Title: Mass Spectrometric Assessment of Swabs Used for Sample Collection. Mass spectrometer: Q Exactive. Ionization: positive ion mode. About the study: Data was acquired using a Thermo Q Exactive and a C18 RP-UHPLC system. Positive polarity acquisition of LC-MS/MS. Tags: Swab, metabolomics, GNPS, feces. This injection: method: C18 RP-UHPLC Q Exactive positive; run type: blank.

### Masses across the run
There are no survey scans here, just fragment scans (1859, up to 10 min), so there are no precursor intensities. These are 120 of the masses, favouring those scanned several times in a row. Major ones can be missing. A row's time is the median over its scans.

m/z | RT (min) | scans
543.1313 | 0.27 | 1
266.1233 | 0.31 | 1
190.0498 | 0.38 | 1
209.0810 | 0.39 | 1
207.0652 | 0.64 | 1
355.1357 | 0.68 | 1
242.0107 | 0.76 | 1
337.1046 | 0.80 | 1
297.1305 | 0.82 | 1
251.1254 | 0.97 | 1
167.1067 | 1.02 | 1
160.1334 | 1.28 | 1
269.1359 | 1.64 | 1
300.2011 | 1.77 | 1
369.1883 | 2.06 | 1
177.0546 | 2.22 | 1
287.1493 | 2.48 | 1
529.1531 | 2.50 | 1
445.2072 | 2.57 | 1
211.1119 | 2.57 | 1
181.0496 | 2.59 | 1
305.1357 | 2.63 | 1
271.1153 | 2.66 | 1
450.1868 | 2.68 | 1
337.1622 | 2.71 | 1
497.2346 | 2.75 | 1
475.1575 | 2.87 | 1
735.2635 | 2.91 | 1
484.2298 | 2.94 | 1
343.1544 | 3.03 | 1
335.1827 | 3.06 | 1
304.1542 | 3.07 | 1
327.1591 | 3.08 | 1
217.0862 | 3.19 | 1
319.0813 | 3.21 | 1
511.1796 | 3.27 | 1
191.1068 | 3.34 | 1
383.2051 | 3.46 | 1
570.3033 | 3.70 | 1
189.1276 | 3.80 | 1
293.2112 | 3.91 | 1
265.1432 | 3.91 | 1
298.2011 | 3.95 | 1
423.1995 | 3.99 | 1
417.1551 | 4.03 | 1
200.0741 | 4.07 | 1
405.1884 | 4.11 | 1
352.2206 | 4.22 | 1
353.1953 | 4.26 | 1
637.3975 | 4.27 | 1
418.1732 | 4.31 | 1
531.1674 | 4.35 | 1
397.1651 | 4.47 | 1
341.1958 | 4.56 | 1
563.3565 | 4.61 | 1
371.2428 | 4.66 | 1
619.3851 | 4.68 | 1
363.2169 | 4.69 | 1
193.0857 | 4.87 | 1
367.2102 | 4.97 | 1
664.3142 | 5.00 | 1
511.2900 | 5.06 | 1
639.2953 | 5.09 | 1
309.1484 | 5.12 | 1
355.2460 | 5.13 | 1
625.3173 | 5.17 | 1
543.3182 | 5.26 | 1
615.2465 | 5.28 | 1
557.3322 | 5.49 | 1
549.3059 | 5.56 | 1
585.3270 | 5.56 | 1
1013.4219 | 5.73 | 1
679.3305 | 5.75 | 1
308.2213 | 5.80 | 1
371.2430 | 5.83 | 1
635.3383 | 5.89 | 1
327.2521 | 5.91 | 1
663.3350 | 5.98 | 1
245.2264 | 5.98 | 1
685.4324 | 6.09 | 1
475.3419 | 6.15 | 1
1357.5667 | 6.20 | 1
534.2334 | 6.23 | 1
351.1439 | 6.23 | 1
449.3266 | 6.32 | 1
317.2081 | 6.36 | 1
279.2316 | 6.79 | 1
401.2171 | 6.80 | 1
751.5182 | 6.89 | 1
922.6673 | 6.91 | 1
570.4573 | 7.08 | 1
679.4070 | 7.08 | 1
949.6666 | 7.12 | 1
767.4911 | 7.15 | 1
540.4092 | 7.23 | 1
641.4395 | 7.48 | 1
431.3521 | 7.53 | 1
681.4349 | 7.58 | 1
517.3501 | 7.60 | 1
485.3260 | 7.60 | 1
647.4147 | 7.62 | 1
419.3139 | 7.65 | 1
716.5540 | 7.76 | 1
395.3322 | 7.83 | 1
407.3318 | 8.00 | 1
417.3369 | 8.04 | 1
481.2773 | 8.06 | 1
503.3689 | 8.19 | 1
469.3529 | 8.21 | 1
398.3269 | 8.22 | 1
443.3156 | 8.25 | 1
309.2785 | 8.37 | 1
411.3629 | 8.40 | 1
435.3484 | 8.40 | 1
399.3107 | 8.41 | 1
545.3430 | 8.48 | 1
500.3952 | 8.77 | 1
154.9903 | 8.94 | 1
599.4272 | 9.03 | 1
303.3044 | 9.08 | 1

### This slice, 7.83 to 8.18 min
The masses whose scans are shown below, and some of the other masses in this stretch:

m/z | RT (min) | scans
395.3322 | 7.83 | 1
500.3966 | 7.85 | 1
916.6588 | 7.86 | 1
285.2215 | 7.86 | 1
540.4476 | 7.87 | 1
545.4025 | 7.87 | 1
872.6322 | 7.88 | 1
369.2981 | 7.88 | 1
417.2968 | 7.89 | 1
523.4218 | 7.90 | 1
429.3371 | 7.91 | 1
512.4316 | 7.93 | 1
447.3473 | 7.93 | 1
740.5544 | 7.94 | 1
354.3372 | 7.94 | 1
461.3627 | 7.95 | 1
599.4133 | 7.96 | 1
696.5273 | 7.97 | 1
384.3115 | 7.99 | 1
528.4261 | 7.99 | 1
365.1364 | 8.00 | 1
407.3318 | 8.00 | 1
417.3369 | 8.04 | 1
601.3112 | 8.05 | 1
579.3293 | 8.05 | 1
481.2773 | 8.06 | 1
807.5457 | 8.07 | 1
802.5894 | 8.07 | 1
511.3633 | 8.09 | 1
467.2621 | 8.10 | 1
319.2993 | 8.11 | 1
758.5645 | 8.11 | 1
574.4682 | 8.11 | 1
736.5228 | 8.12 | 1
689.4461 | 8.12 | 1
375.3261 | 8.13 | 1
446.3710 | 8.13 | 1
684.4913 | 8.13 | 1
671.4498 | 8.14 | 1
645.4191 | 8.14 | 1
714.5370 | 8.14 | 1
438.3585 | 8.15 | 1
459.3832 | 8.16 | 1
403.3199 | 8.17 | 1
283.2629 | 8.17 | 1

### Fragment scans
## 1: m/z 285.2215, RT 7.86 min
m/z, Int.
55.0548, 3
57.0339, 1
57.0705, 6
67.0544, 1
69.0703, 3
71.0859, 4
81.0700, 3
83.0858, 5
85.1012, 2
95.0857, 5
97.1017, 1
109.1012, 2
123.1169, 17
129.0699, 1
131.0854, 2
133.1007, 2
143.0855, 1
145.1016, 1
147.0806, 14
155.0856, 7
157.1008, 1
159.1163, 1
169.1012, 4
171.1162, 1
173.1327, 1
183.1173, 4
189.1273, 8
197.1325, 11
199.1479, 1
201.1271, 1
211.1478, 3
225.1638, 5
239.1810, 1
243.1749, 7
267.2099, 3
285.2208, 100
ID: Fragment formulas: 147.0806 C10H11O+, 123.1169 C9H15+. Likely formula C20H28O ([M+H]+, ion C20H29O+). (p = 0.81). Likely class: Prenol lipids.
Structure candidates for C20H28O [M+H]+, most likely first:
  7-Dehydroabietanone, CC(C)c1ccc2c(c1)C(=O)CC1C(C)(C)CCCC21C 0.49
  something else 0.51

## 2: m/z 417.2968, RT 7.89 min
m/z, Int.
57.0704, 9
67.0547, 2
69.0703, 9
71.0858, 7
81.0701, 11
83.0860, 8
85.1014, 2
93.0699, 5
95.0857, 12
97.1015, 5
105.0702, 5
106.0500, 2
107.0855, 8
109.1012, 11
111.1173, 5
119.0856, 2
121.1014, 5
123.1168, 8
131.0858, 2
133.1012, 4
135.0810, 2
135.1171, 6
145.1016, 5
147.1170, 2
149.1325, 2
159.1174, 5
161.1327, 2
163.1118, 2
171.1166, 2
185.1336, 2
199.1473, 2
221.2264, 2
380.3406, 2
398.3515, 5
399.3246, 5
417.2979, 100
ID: Fragments: 95.0857 C7H11+, 81.0701 C6H9+. Likely formula C24H42O4 ([M+Na]+, ion C24H42NaO4+). (p = 0.75)

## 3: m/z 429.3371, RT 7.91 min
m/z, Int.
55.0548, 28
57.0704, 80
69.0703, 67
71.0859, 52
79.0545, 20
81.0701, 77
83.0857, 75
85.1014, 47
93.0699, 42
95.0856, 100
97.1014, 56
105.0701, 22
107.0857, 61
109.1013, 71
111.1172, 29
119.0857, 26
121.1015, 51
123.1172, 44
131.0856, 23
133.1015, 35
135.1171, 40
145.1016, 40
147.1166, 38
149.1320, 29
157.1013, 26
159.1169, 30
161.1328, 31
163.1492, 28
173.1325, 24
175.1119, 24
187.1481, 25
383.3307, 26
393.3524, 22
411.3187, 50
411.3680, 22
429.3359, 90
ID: Assigned product ions: 95.0856 C7H11+, 57.0704 C4H9+. Level 3: C28H44O3 | [M+H]+ | Ergosterol peroxide or isomer | O1OC23C=CC14C1CCC(C(C)C=CC(C)C(C)C)C1(C)CCC4C2(C)CCC(O)C3. Compound class: Lipids and lipid-like molecules > Steroids and steroid derivatives.

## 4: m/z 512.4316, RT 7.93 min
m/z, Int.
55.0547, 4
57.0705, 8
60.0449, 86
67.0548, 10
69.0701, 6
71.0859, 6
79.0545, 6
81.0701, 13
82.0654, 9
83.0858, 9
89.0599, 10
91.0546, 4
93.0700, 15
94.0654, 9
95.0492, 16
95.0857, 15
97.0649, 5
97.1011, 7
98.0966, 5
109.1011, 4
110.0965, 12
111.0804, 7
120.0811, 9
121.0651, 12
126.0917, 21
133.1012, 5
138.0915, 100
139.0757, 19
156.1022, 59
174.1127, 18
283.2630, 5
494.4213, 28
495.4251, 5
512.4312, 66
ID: Peaks explained: 494.4213 C30H56NO4+, 156.1022 C8H14NO2+, 138.0915 C8H12NO+, 60.0449 C2H6NO+. Precursor ion composition C30H58NO5+; no structure assigned.

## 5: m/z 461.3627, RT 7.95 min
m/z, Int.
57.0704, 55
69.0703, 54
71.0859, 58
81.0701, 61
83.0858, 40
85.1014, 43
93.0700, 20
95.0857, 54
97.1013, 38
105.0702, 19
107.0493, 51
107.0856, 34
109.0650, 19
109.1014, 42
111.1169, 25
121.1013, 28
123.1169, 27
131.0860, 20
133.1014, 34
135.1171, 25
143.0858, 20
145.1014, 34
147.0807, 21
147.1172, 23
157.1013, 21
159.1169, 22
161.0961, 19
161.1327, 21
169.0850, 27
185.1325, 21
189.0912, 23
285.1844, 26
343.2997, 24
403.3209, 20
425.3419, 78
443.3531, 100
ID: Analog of cholestan-6-oxo-3,5-diol (LMST01010126) (CC(C)CCCC(C)C1CCC2C3CC(=O)C4(O)CC(O)CCC4(C)C3CCC12C); mass difference +42.0106, +C2H2O. Ion C29H49O4+, neutral C29H48O4. The scaffold is a hypothesis.

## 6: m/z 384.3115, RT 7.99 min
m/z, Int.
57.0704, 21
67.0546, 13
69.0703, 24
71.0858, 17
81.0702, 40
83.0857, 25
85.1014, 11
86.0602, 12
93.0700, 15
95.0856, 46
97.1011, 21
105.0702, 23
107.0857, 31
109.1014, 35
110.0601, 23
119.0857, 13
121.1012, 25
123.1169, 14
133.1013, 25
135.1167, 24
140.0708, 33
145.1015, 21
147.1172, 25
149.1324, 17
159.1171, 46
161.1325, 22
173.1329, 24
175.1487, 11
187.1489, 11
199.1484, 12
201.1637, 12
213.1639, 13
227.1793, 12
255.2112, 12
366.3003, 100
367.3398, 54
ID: Assigned product ions: 366.3003 C22H40NO3+, 159.1171 C12H15+, 95.0856 C7H11+. Composition C22H42NO4+; not identified further. (p = 0.90)

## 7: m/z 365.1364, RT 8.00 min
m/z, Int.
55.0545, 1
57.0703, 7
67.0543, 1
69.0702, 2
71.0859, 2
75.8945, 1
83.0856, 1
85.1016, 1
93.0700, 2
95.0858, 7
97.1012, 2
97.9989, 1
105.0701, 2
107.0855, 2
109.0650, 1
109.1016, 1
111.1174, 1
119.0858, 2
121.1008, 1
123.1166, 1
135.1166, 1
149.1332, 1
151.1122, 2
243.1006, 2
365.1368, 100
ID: Peaks explained: 95.0858 C7H11+, 57.0703 C4H9+. Best ion formula, uncertain: C20H22NaO5+. (p = 0.60)

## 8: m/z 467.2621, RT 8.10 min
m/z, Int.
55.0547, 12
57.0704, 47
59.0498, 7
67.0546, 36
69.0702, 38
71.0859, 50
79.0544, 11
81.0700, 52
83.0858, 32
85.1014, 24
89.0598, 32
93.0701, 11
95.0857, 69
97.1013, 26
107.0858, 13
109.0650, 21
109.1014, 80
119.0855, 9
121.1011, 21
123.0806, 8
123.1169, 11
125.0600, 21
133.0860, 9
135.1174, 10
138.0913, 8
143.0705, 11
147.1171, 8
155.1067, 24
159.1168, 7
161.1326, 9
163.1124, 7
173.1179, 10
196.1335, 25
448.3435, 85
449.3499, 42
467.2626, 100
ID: Small ions: 109.1014 C8H13+, 95.0857 C7H11+, 81.0700 C6H9+, 71.0859 C5H11+, 57.0704 C4H9+.

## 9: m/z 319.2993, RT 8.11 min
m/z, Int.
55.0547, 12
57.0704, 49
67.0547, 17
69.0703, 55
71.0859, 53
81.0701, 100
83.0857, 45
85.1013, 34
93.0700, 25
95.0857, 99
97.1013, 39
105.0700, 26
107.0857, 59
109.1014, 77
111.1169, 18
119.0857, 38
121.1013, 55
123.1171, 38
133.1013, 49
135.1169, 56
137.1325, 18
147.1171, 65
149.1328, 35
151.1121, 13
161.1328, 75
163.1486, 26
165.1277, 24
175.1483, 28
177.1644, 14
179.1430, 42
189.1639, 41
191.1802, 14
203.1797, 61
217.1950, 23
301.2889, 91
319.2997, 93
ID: Precursor loses H2O to 301.2889. Fragments: 301.2889 C22H37+, 109.1014 C8H13+, 95.0857 C7H11+, 81.0701 C6H9+. Likely formula C22H40O2 ([M+H-H2O]+, ion C22H39O+). (p = 0.80) Likely class: Fatty Acyls.

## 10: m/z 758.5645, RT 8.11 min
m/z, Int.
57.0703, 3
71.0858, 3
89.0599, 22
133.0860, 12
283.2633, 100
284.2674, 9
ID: [M+NH4]+ of C38H76O13; a weak lead is CCCCCCCCCCCCCCCC(=O)OCCOCCOCCOCCOCCOCCOCCOCCOCCOCCOCCO or something close to it. (p = 0.68)

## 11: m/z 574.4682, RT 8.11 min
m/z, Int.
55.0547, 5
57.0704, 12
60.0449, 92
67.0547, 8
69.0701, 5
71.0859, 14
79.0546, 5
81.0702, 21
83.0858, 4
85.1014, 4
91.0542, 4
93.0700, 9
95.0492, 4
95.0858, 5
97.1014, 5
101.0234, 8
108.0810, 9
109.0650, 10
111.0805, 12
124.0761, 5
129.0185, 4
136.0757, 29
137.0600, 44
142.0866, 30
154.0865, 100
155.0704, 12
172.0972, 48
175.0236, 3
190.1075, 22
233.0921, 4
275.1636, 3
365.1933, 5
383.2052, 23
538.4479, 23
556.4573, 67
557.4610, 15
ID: Fragments: 556.4573 C32H62NO6+, 172.0972 C8H14NO3+, 154.0865 C8H12NO2+, 60.0449 C2H6NO+. Ion C32H64NO7+; neutral C32H63NO7, RDBE 2; structure open.

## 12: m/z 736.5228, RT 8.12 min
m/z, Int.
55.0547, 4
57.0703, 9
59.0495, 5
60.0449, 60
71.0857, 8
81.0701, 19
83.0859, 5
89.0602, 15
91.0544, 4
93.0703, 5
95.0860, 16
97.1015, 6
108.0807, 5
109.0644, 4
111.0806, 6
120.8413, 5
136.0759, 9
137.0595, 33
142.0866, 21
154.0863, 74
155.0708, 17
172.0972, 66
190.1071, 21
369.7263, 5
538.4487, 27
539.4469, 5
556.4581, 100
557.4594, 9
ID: Precursor loses C6H12O6 to 556.4581. Assigned product ions: 556.4581 C32H62NO6+, 172.0972 C8H14NO3+, 154.0863 C8H12NO2+, 60.0449 C2H6NO+. Best ion formula, uncertain: C38H74NO12+. (p = 0.51)

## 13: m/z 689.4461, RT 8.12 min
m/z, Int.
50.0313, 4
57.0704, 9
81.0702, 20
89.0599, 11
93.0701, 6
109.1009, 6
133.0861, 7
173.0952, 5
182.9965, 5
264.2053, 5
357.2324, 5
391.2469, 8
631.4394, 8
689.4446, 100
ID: Likely formula C34H66O12 ([M+Na]+, ion C34H66NaO12+). This ion alone may not settle the call. (p = 0.80)

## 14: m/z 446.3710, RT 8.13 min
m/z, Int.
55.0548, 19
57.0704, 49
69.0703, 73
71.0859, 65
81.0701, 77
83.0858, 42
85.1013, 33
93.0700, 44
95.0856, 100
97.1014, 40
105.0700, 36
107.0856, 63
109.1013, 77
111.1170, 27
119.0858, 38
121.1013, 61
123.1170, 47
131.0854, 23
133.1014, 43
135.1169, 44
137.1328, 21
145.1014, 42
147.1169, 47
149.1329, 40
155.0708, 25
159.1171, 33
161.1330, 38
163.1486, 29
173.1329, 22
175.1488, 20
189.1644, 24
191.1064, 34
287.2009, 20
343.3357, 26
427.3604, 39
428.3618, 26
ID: Precursor loses H2O to 428.3618. Composition C29H49O3+; not identified further. What was isolated is the M+1 isotope of that ion. (p = 0.95)

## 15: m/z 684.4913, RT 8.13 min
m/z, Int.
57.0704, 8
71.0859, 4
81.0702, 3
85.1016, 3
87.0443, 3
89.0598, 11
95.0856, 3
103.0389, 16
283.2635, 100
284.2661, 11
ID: Elutes with scan 13, and together they fit one molecule, C34H66O12, as [M+Na]+ there and [M+NH4]+ here. Peaks explained: 283.2635 C18H35O2+, 103.0389 C4H7O3+. [M+NH4]+ of C34H66O12; a weak lead is CCCCCCCCCCCCCCCC(=O)OCCOCCOCCOCCOCCOCCOCCOCCOCC(=O)O or something close to it. (p = 0.70) Likely class: Carboxylic acids and derivatives.

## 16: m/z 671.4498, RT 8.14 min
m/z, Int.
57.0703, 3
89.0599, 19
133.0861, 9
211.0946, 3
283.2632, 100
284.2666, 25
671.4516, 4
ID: Small ions: 89.0599 C4H9O2+. Formula candidates: C38H64NaO8+, score 0.55; C40H63O8+, score 0.15. Top candidate: [M+Na]+ of C38H64O8.

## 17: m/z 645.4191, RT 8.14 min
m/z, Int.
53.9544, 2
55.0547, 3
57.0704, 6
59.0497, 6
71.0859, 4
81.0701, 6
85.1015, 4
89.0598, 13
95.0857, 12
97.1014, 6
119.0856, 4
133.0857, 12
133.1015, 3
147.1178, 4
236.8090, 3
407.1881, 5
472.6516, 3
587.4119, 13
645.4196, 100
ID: [M+Na]+ of C32H62O11; a weak lead is CCCCCCCCCCCCCCCC(=O)OCCOCCOCCOCCOCCOCCOCCOCC(=O)O or something close to it. This ion alone may not settle the call. (p = 0.53)

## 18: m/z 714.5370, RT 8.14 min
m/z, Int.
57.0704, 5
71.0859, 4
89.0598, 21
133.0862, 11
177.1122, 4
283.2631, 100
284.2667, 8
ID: Fragment formulas: 283.2631 C18H35O2+, 89.0598 C4H9O2+. Likely CCCCCCCCCCCCCCCC(=O)OCCOCCOCCOCCOCCOCCOCCOCCOCCOCCO or a close isomer (C36H72O12, [M+NH4]+). (p = 0.73) Likely class: Fatty Acyls.

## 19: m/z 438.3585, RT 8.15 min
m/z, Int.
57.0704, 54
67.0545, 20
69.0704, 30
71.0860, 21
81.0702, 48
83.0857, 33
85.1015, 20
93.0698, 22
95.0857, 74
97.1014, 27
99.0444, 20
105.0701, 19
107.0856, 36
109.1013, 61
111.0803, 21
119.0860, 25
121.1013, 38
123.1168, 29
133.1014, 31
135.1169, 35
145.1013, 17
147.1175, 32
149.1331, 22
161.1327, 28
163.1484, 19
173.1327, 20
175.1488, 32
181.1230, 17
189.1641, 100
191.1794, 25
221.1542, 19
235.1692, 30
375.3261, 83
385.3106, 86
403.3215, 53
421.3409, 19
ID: Precursor loses H2O + NH3 to 403.3215. Composition C26H48NO4+; not identified further. A better scan would help confirm this. (p = 0.96)

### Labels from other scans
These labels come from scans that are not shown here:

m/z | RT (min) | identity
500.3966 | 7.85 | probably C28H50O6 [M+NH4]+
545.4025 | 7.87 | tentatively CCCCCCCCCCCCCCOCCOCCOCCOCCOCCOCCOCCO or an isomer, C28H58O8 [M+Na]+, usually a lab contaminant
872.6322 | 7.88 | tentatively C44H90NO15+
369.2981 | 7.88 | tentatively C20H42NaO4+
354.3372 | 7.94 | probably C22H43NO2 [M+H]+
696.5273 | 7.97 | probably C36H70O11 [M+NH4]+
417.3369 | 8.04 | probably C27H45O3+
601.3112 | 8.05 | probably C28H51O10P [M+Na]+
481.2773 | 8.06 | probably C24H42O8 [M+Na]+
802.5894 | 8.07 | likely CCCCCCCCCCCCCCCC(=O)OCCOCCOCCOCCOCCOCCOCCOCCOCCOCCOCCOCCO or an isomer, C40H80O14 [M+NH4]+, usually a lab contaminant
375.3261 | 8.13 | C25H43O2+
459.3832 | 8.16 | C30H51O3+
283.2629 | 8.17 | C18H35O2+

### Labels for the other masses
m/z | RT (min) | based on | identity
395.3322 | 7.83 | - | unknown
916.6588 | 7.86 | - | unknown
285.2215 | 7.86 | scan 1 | probably C20H28O [M+H]+
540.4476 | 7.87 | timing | probably [M+NH4]+ of the molecule that gives 545.4025 (tentatively CCCCCCCCCCCCCCOCCOCCOCCOCCOCCOCCOCCO or an isomer), usually a lab contaminant
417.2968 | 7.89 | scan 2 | probably C24H42O4 [M+Na]+
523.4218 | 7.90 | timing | probably [M+H]+ of the molecule that gives 545.4025 (tentatively CCCCCCCCCCCCCCOCCOCCOCCOCCOCCOCCOCCO or an isomer), usually a lab contaminant
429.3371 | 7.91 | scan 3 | tentatively Ergosterol peroxide or an isomer, C28H44O3 [M+H]+
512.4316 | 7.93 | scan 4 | C30H58NO5+
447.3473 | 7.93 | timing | probably [M+H-2H2O]+ of the molecule that gives 500.3966 (C28H50O6)
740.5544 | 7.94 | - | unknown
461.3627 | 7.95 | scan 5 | C29H49O4+
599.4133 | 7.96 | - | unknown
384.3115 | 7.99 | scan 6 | C22H42NO4+
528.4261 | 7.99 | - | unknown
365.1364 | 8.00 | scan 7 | tentatively C20H22NaO5+
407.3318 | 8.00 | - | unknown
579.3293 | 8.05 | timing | probably [M+H]+ of the molecule that gives 601.3112 (C28H51O10P)
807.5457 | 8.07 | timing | probably [M+Na]+ of the molecule that gives 802.5894 (C40H80O14), usually a lab contaminant
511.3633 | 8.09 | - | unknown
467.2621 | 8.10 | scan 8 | unknown
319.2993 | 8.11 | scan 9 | probably C22H40O2 [M+H-H2O]+
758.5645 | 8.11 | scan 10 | tentatively CCCCCCCCCCCCCCCC(=O)OCCOCCOCCOCCOCCOCCOCCOCCOCCOCCOCCO or an isomer, C38H76O13 [M+NH4]+, usually a lab contaminant
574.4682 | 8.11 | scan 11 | C32H64NO7+
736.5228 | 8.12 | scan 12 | tentatively C38H74NO12+
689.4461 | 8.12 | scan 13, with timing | probably [M+Na]+ of the molecule that gives 684.4913 (C34H66O12), usually a lab contaminant
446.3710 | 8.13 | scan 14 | perhaps an isotope peak of C29H49O3+
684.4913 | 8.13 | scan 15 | tentatively CCCCCCCCCCCCCCCC(=O)OCCOCCOCCOCCOCCOCCOCCOCCOCC(=O)O or an isomer, C34H66O12 [M+NH4]+, usually a lab contaminant
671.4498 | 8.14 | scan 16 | unknown
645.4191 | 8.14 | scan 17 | tentatively CCCCCCCCCCCCCCCC(=O)OCCOCCOCCOCCOCCOCCOCCOCC(=O)O or an isomer, C32H62O11 [M+Na]+, usually a lab contaminant
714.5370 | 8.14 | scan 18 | likely CCCCCCCCCCCCCCCC(=O)OCCOCCOCCOCCOCCOCCOCCOCCOCCOCCO or an isomer, C36H72O12 [M+NH4]+, usually a lab contaminant
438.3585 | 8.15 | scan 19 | probably C26H48NO4+
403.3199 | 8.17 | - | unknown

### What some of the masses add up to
- At 7.85 min, 2 masses probably come from one molecule, C28H50O6: 500.3966 [M+NH4]+ and 447.3473 [M+H-2H2O]+.
- At 7.87 min, 3 masses probably come from one molecule, tentatively CCCCCCCCCCCCCCOCCOCCOCCOCCOCCOCCOCCO or an isomer (C28H58O8), usually a lab contaminant: 545.4025 [M+Na]+, 523.4218 [M+H]+ and 540.4476 [M+NH4]+.
- At 8.05 min, 2 masses probably come from one molecule, C28H51O10P: 601.3112 [M+Na]+ and 579.3293 [M+H]+.
- At 8.07 min, 2 masses probably come from one molecule, likely CCCCCCCCCCCCCCCC(=O)OCCOCCOCCOCCOCCOCCOCCOCCOCCOCCOCCOCCO or an isomer (C40H80O14), usually a lab contaminant: 802.5894 [M+NH4]+ and 807.5457 [M+Na]+.
- At 8.13 min, 2 masses probably come from one molecule, tentatively CCCCCCCCCCCCCCCC(=O)OCCOCCOCCOCCOCCOCCOCCOCCOCC(=O)O or an isomer (C34H66O12), usually a lab contaminant: 684.4913 [M+NH4]+ and 689.4461 [M+Na]+.